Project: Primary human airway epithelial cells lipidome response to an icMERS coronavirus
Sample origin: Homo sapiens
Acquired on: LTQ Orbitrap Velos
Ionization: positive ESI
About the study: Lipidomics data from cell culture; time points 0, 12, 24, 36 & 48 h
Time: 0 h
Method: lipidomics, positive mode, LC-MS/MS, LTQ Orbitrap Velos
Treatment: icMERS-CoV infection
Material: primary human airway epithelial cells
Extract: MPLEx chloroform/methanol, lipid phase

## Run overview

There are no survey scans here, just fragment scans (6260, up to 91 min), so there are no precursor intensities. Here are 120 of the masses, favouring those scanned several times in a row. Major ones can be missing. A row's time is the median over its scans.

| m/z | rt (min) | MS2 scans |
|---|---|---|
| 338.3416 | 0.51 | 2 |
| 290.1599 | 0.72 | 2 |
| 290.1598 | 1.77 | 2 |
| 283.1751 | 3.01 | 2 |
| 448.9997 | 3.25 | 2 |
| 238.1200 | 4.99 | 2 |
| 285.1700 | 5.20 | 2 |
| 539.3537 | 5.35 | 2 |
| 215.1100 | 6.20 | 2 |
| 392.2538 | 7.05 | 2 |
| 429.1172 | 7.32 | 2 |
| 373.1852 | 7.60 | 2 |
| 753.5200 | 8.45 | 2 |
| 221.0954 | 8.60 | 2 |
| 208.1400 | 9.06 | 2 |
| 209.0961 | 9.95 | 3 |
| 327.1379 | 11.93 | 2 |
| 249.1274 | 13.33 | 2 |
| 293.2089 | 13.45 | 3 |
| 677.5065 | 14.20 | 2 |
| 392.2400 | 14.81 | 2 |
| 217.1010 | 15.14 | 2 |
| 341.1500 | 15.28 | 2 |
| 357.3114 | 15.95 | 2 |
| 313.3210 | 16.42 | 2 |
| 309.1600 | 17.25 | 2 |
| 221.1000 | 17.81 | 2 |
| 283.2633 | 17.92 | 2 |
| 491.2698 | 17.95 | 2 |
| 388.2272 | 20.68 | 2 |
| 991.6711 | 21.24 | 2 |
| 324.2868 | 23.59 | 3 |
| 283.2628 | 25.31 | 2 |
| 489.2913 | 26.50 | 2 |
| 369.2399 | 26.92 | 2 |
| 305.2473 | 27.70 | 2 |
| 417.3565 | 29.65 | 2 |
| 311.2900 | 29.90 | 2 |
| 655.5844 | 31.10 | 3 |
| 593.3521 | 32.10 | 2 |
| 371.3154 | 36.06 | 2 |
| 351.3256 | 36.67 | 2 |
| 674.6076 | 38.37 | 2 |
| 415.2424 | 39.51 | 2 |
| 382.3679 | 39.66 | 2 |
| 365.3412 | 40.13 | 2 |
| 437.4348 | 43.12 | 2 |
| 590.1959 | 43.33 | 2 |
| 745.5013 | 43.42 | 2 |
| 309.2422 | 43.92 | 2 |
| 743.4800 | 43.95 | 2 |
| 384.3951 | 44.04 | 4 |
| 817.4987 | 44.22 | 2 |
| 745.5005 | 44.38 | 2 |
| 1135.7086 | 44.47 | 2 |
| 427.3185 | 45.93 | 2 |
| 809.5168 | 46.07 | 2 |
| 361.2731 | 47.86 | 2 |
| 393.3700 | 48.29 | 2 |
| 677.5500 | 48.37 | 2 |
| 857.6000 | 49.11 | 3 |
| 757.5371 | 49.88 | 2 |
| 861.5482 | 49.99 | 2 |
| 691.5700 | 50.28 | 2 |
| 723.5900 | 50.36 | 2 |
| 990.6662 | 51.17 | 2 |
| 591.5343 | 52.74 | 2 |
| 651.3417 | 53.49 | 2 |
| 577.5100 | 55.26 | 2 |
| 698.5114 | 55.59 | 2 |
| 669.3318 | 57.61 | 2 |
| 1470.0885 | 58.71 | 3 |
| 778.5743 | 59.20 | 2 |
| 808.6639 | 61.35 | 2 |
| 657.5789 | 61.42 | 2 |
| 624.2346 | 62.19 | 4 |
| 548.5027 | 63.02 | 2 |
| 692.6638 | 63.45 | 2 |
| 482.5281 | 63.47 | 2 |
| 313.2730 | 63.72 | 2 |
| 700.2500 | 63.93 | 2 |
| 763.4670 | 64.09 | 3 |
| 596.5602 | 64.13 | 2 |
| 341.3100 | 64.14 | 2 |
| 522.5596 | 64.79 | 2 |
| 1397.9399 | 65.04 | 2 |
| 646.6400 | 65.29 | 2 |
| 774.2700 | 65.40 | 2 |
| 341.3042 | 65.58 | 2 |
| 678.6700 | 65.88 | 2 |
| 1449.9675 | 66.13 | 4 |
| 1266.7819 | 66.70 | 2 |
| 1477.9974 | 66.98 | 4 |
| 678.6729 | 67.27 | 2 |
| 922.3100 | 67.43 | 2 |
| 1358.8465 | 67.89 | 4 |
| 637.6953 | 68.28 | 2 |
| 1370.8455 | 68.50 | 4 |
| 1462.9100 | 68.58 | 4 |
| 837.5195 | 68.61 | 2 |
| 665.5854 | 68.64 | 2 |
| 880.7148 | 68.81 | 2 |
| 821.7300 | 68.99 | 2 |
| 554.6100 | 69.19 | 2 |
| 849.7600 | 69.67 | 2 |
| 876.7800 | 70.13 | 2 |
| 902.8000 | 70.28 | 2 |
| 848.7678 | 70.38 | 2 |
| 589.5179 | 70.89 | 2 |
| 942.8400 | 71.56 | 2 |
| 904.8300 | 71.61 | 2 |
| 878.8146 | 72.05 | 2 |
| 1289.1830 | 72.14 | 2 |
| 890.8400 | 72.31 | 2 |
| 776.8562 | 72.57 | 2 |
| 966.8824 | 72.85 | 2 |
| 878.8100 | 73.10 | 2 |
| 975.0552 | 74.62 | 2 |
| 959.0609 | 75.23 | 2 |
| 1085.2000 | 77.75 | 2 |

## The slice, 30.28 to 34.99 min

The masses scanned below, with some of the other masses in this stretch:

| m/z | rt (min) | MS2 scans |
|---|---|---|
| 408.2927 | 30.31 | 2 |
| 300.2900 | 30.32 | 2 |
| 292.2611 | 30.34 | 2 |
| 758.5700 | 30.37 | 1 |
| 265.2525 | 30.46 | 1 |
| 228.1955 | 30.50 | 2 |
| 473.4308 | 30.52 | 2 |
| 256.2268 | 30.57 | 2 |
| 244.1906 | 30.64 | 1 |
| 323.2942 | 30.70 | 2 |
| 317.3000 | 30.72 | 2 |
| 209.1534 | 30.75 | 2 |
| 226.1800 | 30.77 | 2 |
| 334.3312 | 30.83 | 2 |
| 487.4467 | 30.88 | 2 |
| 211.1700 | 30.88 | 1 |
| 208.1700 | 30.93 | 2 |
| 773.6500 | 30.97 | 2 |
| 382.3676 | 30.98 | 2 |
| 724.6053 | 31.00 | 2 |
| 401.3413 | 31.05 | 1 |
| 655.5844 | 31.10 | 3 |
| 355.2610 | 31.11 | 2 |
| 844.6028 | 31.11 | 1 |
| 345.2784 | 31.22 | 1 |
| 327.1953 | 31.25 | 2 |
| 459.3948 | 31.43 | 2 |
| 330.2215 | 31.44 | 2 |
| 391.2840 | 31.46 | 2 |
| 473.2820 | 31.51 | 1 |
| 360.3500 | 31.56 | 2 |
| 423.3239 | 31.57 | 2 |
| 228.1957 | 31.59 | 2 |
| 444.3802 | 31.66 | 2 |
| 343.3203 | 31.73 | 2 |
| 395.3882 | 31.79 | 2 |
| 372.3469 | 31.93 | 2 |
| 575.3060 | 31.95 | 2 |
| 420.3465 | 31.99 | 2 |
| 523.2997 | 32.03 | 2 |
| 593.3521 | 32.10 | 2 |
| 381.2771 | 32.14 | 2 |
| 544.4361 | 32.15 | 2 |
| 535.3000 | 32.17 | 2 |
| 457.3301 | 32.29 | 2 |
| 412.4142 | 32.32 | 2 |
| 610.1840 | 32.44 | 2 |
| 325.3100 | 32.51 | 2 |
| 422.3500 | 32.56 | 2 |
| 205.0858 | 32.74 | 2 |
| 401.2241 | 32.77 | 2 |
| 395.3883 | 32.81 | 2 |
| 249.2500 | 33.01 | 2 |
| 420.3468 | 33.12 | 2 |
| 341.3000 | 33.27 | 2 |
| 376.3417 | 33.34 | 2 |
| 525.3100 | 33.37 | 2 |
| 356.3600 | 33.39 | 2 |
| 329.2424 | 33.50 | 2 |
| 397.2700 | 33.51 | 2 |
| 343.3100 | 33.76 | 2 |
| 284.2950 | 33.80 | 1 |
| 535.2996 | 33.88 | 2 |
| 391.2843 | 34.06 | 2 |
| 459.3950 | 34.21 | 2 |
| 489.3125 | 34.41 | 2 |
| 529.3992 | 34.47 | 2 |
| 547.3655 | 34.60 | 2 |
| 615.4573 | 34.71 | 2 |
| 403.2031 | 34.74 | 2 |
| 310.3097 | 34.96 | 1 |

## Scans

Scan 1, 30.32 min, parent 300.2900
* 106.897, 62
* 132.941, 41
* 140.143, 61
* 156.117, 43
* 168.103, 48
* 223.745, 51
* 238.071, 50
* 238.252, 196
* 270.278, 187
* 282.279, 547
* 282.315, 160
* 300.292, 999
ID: Precursor loses H2O to 282.279, CH2O to 270.278. Ranked ion formulas (unconfirmed): C18H38NO2+, score 0.90. Top candidate: [M+H]+ of C18H37NO2. Under C18H38NO2+: assigned product ions: 282.279 C18H36NO+, 270.278 C17H36NO+, 238.252 C16H32N+, 140.143 C9H18N+. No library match.

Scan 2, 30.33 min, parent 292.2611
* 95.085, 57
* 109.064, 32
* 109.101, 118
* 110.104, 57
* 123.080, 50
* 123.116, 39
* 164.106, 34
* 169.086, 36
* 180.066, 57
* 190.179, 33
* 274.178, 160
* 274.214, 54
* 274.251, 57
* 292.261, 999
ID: Precursor loses H2O to 274.251. Low-mass fragments fit 123.116 C9H15+. No confident formula. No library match.

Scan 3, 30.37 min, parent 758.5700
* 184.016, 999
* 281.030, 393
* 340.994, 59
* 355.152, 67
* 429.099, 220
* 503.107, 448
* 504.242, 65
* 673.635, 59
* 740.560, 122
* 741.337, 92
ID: Tentative composition C42H81NO8P+. (p = 0.68).
Annotated peaks:
  m/z 184.016 C7H7NO3P+
  m/z 740.560 C42H79NO7P+ (H2O lost)

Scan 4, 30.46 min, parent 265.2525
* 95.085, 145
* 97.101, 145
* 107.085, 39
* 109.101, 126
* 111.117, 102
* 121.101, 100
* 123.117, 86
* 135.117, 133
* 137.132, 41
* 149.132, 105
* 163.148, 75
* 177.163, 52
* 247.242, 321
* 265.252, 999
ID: Ion formula C18H33O+; adduct and structure open. (p = 1.00).
Annotated peaks:
  m/z 95.085 C7H11+
  m/z 97.101 C7H13+
  m/z 107.085 C8H11+
  m/z 109.101 C8H13+
  m/z 111.117 C8H15+
  m/z 121.101 C9H13+
  m/z 123.117 C9H15+
  m/z 135.117 C10H15+
  m/z 137.132 C10H17+
  m/z 149.132 C11H17+
  m/z 163.148 C12H19+
  m/z 177.163 C13H21+ (C5H12O lost)
  m/z 247.242 C18H31+ (H2O lost)
  m/z 265.252 C18H33O+ (precursor)

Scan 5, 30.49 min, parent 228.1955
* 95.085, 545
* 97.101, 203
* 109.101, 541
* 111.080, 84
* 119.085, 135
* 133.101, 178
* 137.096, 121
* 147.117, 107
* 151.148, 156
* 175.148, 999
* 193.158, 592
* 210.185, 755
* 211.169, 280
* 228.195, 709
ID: Ion formula C13H26NO2+; adduct and structure open. (p = 1.00). Class: Fatty Acyls.
Annotated peaks:
  m/z 95.085 C7H11+
  m/z 97.101 C7H13+
  m/z 109.101 C8H13+
  m/z 111.080 C7H11O+
  m/z 119.085 C9H11+
  m/z 133.101 C10H13+
  m/z 147.117 C11H15+
  m/z 151.148 C11H19+ (C2H7NO2 lost)
  m/z 175.148 C13H19+ (2 H2O + NH3 lost)
  m/z 193.158 C13H21O+ (H2O + NH3 lost)
  m/z 210.185 C13H24NO+ (H2O lost)
  m/z 211.169 C13H23O2+ (NH3 lost)
  m/z 228.195 C13H26NO2+ (precursor)

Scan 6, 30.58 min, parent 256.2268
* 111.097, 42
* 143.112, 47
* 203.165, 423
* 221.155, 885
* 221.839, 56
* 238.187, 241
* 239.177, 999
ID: Tentative composition C15H30NO2+. Some main peaks are unassigned, so the spectrum may be mixed.

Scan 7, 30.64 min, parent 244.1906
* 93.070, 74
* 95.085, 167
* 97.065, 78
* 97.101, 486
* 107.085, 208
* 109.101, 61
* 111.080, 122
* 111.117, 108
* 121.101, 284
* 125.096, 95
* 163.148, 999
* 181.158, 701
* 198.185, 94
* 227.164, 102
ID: Ion formula C13H26NO3+; adduct and structure open. (p = 1.00).
Annotated peaks:
  m/z 93.070 C7H9+
  m/z 95.085 C7H11+
  m/z 97.065 C6H9O+
  m/z 97.101 C7H13+
  m/z 107.085 C8H11+
  m/z 109.101 C8H13+
  m/z 111.080 C7H11O+
  m/z 111.117 C8H15+
  m/z 121.101 C9H13+
  m/z 125.096 C8H13O+
  m/z 163.148 C12H19+
  m/z 181.158 C12H21O+ (CH5NO2 lost)
  m/z 198.185 C12H24NO+ (CH2O2 lost)
  m/z 227.164 C13H23O3+ (NH3 lost)

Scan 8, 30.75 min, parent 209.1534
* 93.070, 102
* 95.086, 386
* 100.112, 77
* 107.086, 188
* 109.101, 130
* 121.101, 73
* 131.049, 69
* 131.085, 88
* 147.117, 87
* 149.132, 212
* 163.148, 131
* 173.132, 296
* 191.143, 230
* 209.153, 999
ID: Ion formula C13H21O2+; adduct and structure open. (p = 1.00).
Annotated peaks:
  m/z 93.070 C7H9+
  m/z 95.086 C7H11+
  m/z 107.086 C8H11+
  m/z 109.101 C8H13+
  m/z 121.101 C9H13+ (C4H8O2 lost)
  m/z 131.085 C10H11+
  m/z 147.117 C11H15+ (C2H6O2 lost)
  m/z 149.132 C11H17+ (C2H4O2 lost)
  m/z 163.148 C12H19+ (CH2O2 lost)
  m/z 173.132 C13H17+ (2 H2O lost)
  m/z 191.143 C13H19O+ (H2O lost)
  m/z 209.153 C13H21O2+ (precursor)

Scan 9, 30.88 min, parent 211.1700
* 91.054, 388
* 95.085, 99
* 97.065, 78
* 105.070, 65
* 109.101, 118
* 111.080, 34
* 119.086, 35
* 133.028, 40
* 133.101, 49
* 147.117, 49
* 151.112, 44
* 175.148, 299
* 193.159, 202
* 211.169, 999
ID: Likely formula C13H22O2 ([M+H]+, ion C13H23O2+). (p = 0.75).
Annotated peaks:
  m/z 91.054 C7H7+
  m/z 95.085 C7H11+
  m/z 97.065 C6H9O+
  m/z 105.070 C8H9+
  m/z 109.101 C8H13+
  m/z 111.080 C7H11O+
  m/z 133.101 C10H13+
  m/z 147.117 C11H15+
  m/z 151.112 C10H15O+ (C3H8O lost)
  m/z 175.148 C13H19+ (2 H2O lost)
  m/z 193.159 C13H21O+ (H2O lost)
  m/z 211.169 C13H23O2+ (precursor)

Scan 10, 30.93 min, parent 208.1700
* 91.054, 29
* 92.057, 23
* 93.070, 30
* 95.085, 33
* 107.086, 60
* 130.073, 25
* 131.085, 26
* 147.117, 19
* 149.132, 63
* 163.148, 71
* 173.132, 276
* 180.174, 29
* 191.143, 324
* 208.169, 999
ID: Ion formula C13H22NO+; adduct and structure open. (p = 0.99).
Annotated peaks:
  m/z 91.054 C7H7+
  m/z 93.070 C7H9+
  m/z 95.085 C7H11+
  m/z 107.086 C8H11+
  m/z 131.085 C10H11+
  m/z 147.117 C11H15+ (C2H7NO lost)
  m/z 149.132 C11H17+ (C2H5NO lost)
  m/z 163.148 C12H19+ (CH3NO lost)
  m/z 173.132 C13H17+ (H2O + NH3 lost)
  m/z 180.174 C12H22N+ (CO lost)
  m/z 191.143 C13H19O+ (NH3 lost)
  m/z 208.169 C13H22NO+ (precursor)

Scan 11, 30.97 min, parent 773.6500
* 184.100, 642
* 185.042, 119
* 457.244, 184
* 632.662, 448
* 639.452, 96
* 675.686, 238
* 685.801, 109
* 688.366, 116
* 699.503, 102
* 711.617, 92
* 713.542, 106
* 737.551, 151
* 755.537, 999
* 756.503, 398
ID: Ion formula C44H90N2O6P+; adduct and structure open. This scan alone may not settle the call.

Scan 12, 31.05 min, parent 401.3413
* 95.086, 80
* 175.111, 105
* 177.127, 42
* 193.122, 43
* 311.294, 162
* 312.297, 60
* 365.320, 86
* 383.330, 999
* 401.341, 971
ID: Ion formula C27H45O2+; adduct and structure open. (p = 1.00).
Annotated peaks:
  m/z 95.086 C7H11+
  m/z 175.111 C12H15O+
  m/z 177.127 C12H17O+
  m/z 193.122 C12H17O2+
  m/z 311.294 C20H39O2+ (C7H6 lost)
  m/z 365.320 C27H41+ (2 H2O lost)
  m/z 383.330 C27H43O+ (H2O lost)
  m/z 401.341 C27H45O2+ (precursor)

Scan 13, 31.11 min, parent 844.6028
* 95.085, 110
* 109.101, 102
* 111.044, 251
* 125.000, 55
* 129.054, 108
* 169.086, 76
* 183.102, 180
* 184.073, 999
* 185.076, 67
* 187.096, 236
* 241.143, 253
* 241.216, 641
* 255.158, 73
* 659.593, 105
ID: Likely formula C46H86NO10P ([M+H]+, ion C46H87NO10P+). (p = 0.92). Class: Glycerophospholipids.
Annotated peaks:
  m/z 95.085 C7H11+
  m/z 109.101 C8H13+
  m/z 111.044 C6H7O2+
  m/z 125.000 C2H6O4P+
  m/z 129.054 C6H9O3+
  m/z 169.086 C9H13O3+
  m/z 183.102 C10H15O3+
  m/z 184.073 C5H15NO4P+
  m/z 187.096 C9H15O4+
  m/z 241.143 C13H21O4+
  m/z 241.216 C15H29O2+
  m/z 255.158 C14H23O4+
  m/z 659.593 C43H79O4+

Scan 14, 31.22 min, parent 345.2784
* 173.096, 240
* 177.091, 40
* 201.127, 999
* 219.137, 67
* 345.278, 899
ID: Ion formula C23H37O2+; adduct and structure open. (p = 0.97).
Annotated peaks:
  m/z 173.096 C12H13O+
  m/z 177.091 C11H13O2+
  m/z 201.127 C14H17O+
  m/z 219.137 C14H19O2+
  m/z 345.278 C23H37O2+ (precursor)

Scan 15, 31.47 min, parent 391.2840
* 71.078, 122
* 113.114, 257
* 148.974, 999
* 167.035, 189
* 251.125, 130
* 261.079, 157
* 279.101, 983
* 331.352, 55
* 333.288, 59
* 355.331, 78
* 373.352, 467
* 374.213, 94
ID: Tentative composition C24H39O4+. Some main peaks are unassigned, so the spectrum may be mixed.

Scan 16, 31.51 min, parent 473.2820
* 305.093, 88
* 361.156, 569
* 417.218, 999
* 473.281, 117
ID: Likely formula C28H41O4P ([M+H]+, ion C28H42O4P+). (p = 0.92).
Annotated peaks:
  m/z 305.093 C16H18O4P+
  m/z 361.156 C20H26O4P+
  m/z 417.218 C24H34O4P+ (C4H8 lost)
  m/z 473.281 C28H42O4P+ (precursor)
Possible structures for C28H41O4P [M+H]+ (probability):
  49% CC(C)(C)c1cc2c(c(C(C)(C)C)c1)OP(=O)(O)Oc1c-2cc(C(C)(C)C)cc1C(C)(C)C
  3% CCCc1cc2c(c(C(C)(C)C)c1)OP(=O)(O)Oc1c(cc(CCC)cc1C(C)(C)C)CC2
  48% none of these

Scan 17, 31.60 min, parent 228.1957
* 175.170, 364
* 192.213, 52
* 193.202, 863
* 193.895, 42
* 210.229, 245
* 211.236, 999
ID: Tentative composition C13H26NO2+. Some main peaks are unassigned, so the spectrum may be mixed.

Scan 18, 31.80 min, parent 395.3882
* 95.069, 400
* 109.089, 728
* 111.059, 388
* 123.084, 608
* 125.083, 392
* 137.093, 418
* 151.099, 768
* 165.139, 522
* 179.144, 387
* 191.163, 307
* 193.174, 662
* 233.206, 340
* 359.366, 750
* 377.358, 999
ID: Ion formula C26H51O2+; adduct and structure open. This scan alone may not settle the call. Some main peaks are unassigned, so the spectrum may be mixed.

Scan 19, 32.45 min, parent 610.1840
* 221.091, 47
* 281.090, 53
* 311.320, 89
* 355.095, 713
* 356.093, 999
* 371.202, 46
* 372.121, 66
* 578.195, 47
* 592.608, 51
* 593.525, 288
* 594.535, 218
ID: Reads as siloxane background ion. This scan alone may not settle the call. (p = 0.93)

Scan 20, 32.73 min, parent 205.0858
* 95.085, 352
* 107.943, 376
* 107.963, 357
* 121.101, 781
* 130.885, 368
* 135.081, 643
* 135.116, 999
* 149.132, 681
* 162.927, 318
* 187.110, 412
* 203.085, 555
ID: Tentative composition C12H13O3+. This spectrum alone may not be enough to confirm it.

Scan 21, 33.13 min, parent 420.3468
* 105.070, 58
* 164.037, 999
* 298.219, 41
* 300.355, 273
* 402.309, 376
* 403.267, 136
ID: Ion formula C26H46NO3+; adduct and structure open. This scan alone may not settle the call. Some main peaks are unassigned, so the spectrum may be mixed.

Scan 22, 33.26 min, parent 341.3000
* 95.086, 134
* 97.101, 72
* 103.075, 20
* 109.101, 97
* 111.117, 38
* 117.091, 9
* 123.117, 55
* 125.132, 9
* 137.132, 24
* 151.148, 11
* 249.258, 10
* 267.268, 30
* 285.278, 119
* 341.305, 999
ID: Low-mass fragments fit 151.148 C11H19+, 137.132 C10H17+, 125.132 C9H17+, 123.117 C9H15+, 111.117 C8H15+, 109.101 C8H13+, 97.101 C7H13+, 95.086 C7H11+. No confident formula. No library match.

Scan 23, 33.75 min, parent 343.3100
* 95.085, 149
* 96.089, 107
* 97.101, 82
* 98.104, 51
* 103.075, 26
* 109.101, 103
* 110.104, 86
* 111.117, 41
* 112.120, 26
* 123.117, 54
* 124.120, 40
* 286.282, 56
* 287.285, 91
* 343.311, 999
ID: Low-mass fragments fit 123.117 C9H15+, 111.117 C8H15+, 109.101 C8H13+, 97.101 C7H13+, 95.085 C7H11+. No confident formula. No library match.

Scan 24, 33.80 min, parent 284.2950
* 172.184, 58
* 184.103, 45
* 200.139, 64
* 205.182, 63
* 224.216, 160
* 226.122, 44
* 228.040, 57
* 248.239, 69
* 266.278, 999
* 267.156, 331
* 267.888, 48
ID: Tentative composition C18H38NO+. Some main peaks are unassigned, so the spectrum may be mixed.

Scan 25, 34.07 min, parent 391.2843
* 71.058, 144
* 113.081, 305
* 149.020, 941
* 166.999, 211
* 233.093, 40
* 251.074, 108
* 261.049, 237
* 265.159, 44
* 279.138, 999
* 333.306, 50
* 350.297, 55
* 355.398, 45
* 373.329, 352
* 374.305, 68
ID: Tentative composition C24H39O4+. Some main peaks are unassigned, so the spectrum may be mixed.

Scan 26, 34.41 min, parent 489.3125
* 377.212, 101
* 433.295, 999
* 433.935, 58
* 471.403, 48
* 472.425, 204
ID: Ion formula C29H46O4P+; adduct and structure open. This scan alone may not settle the call. Some main peaks are unassigned, so the spectrum may be mixed.

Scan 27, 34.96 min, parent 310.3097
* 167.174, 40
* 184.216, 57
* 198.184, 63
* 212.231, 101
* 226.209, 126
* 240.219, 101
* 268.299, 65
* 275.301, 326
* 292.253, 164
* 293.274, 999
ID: Tentative composition C20H40NO+.

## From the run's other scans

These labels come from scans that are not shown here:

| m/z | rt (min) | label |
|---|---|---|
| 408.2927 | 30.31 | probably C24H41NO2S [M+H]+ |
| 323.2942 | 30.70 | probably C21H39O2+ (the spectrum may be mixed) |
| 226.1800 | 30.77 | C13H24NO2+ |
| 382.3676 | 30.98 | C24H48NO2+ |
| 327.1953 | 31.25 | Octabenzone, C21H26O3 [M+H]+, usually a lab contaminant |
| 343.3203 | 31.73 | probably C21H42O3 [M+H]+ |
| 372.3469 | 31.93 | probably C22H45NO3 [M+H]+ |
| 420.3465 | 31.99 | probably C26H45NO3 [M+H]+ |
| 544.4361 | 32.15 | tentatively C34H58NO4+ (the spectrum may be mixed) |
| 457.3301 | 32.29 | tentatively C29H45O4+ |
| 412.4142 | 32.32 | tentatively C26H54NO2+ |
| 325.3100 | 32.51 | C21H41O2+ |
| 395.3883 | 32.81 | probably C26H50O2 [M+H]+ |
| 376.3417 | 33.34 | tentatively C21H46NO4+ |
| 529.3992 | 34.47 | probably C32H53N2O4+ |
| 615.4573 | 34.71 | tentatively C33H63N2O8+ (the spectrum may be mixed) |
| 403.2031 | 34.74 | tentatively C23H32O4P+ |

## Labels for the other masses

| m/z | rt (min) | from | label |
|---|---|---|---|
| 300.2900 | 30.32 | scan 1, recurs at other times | unlabelled (perhaps background, or a peak's tail) |
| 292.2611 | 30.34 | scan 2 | unlabelled |
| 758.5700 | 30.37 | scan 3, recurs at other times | tentatively C42H81NO8P+ (perhaps background, or a peak's tail) |
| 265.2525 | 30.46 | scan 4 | C18H33O+ |
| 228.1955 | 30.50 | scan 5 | C13H26NO2+ |
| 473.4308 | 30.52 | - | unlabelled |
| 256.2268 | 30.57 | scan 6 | tentatively C15H30NO2+ (the spectrum may be mixed) |
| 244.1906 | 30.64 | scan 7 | C13H26NO3+ |
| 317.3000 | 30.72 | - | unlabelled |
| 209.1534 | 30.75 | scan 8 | C13H21O2+ |
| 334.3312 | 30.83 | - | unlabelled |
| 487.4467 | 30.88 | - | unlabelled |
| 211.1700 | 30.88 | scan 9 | probably C13H22O2 [M+H]+ |
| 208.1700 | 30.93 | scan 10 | C13H22NO+ |
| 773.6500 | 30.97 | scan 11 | probably C44H90N2O6P+ |
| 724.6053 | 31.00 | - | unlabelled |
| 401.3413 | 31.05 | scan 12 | C27H45O2+ |
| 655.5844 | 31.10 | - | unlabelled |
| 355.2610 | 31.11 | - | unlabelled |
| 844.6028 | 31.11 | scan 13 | probably C46H86NO10P [M+H]+ |
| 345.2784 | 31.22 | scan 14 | C23H37O2+ |
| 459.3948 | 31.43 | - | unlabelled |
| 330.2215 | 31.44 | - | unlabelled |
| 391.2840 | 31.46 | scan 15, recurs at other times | tentatively C24H39O4+ (the spectrum may be mixed) (perhaps background, or a peak's tail) |
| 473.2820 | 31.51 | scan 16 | probably C28H41O4P [M+H]+ |
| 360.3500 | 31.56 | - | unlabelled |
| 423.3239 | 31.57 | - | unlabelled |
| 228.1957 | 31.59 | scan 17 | tentatively C13H26NO2+ (the spectrum may be mixed) |
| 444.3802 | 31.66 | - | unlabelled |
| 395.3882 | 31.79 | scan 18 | probably C26H51O2+ (the spectrum may be mixed) |
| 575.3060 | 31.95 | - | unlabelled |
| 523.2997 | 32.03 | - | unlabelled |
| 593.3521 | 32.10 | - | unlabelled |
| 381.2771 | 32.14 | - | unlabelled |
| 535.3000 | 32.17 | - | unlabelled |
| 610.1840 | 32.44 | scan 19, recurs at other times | probably a siloxane background ion (perhaps background, or a peak's tail) |
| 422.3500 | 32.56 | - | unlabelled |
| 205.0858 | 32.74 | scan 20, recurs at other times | tentatively C12H13O3+ (perhaps background, or a peak's tail) |
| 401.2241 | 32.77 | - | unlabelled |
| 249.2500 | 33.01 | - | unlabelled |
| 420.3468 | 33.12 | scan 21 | probably C26H46NO3+ (the spectrum may be mixed) |
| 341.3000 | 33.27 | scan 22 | unlabelled |
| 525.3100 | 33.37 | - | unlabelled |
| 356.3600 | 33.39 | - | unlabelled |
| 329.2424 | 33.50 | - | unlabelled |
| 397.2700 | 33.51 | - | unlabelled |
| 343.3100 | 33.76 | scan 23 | unlabelled |
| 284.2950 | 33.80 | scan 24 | tentatively C18H38NO+ (the spectrum may be mixed) |
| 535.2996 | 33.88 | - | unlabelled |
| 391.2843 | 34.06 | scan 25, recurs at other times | tentatively C24H39O4+ (the spectrum may be mixed) (perhaps background, or a peak's tail) |
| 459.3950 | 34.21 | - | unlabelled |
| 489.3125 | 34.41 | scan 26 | probably C29H46O4P+ (the spectrum may be mixed) |
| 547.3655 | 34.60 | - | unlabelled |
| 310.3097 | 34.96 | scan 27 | tentatively C20H40NO+ |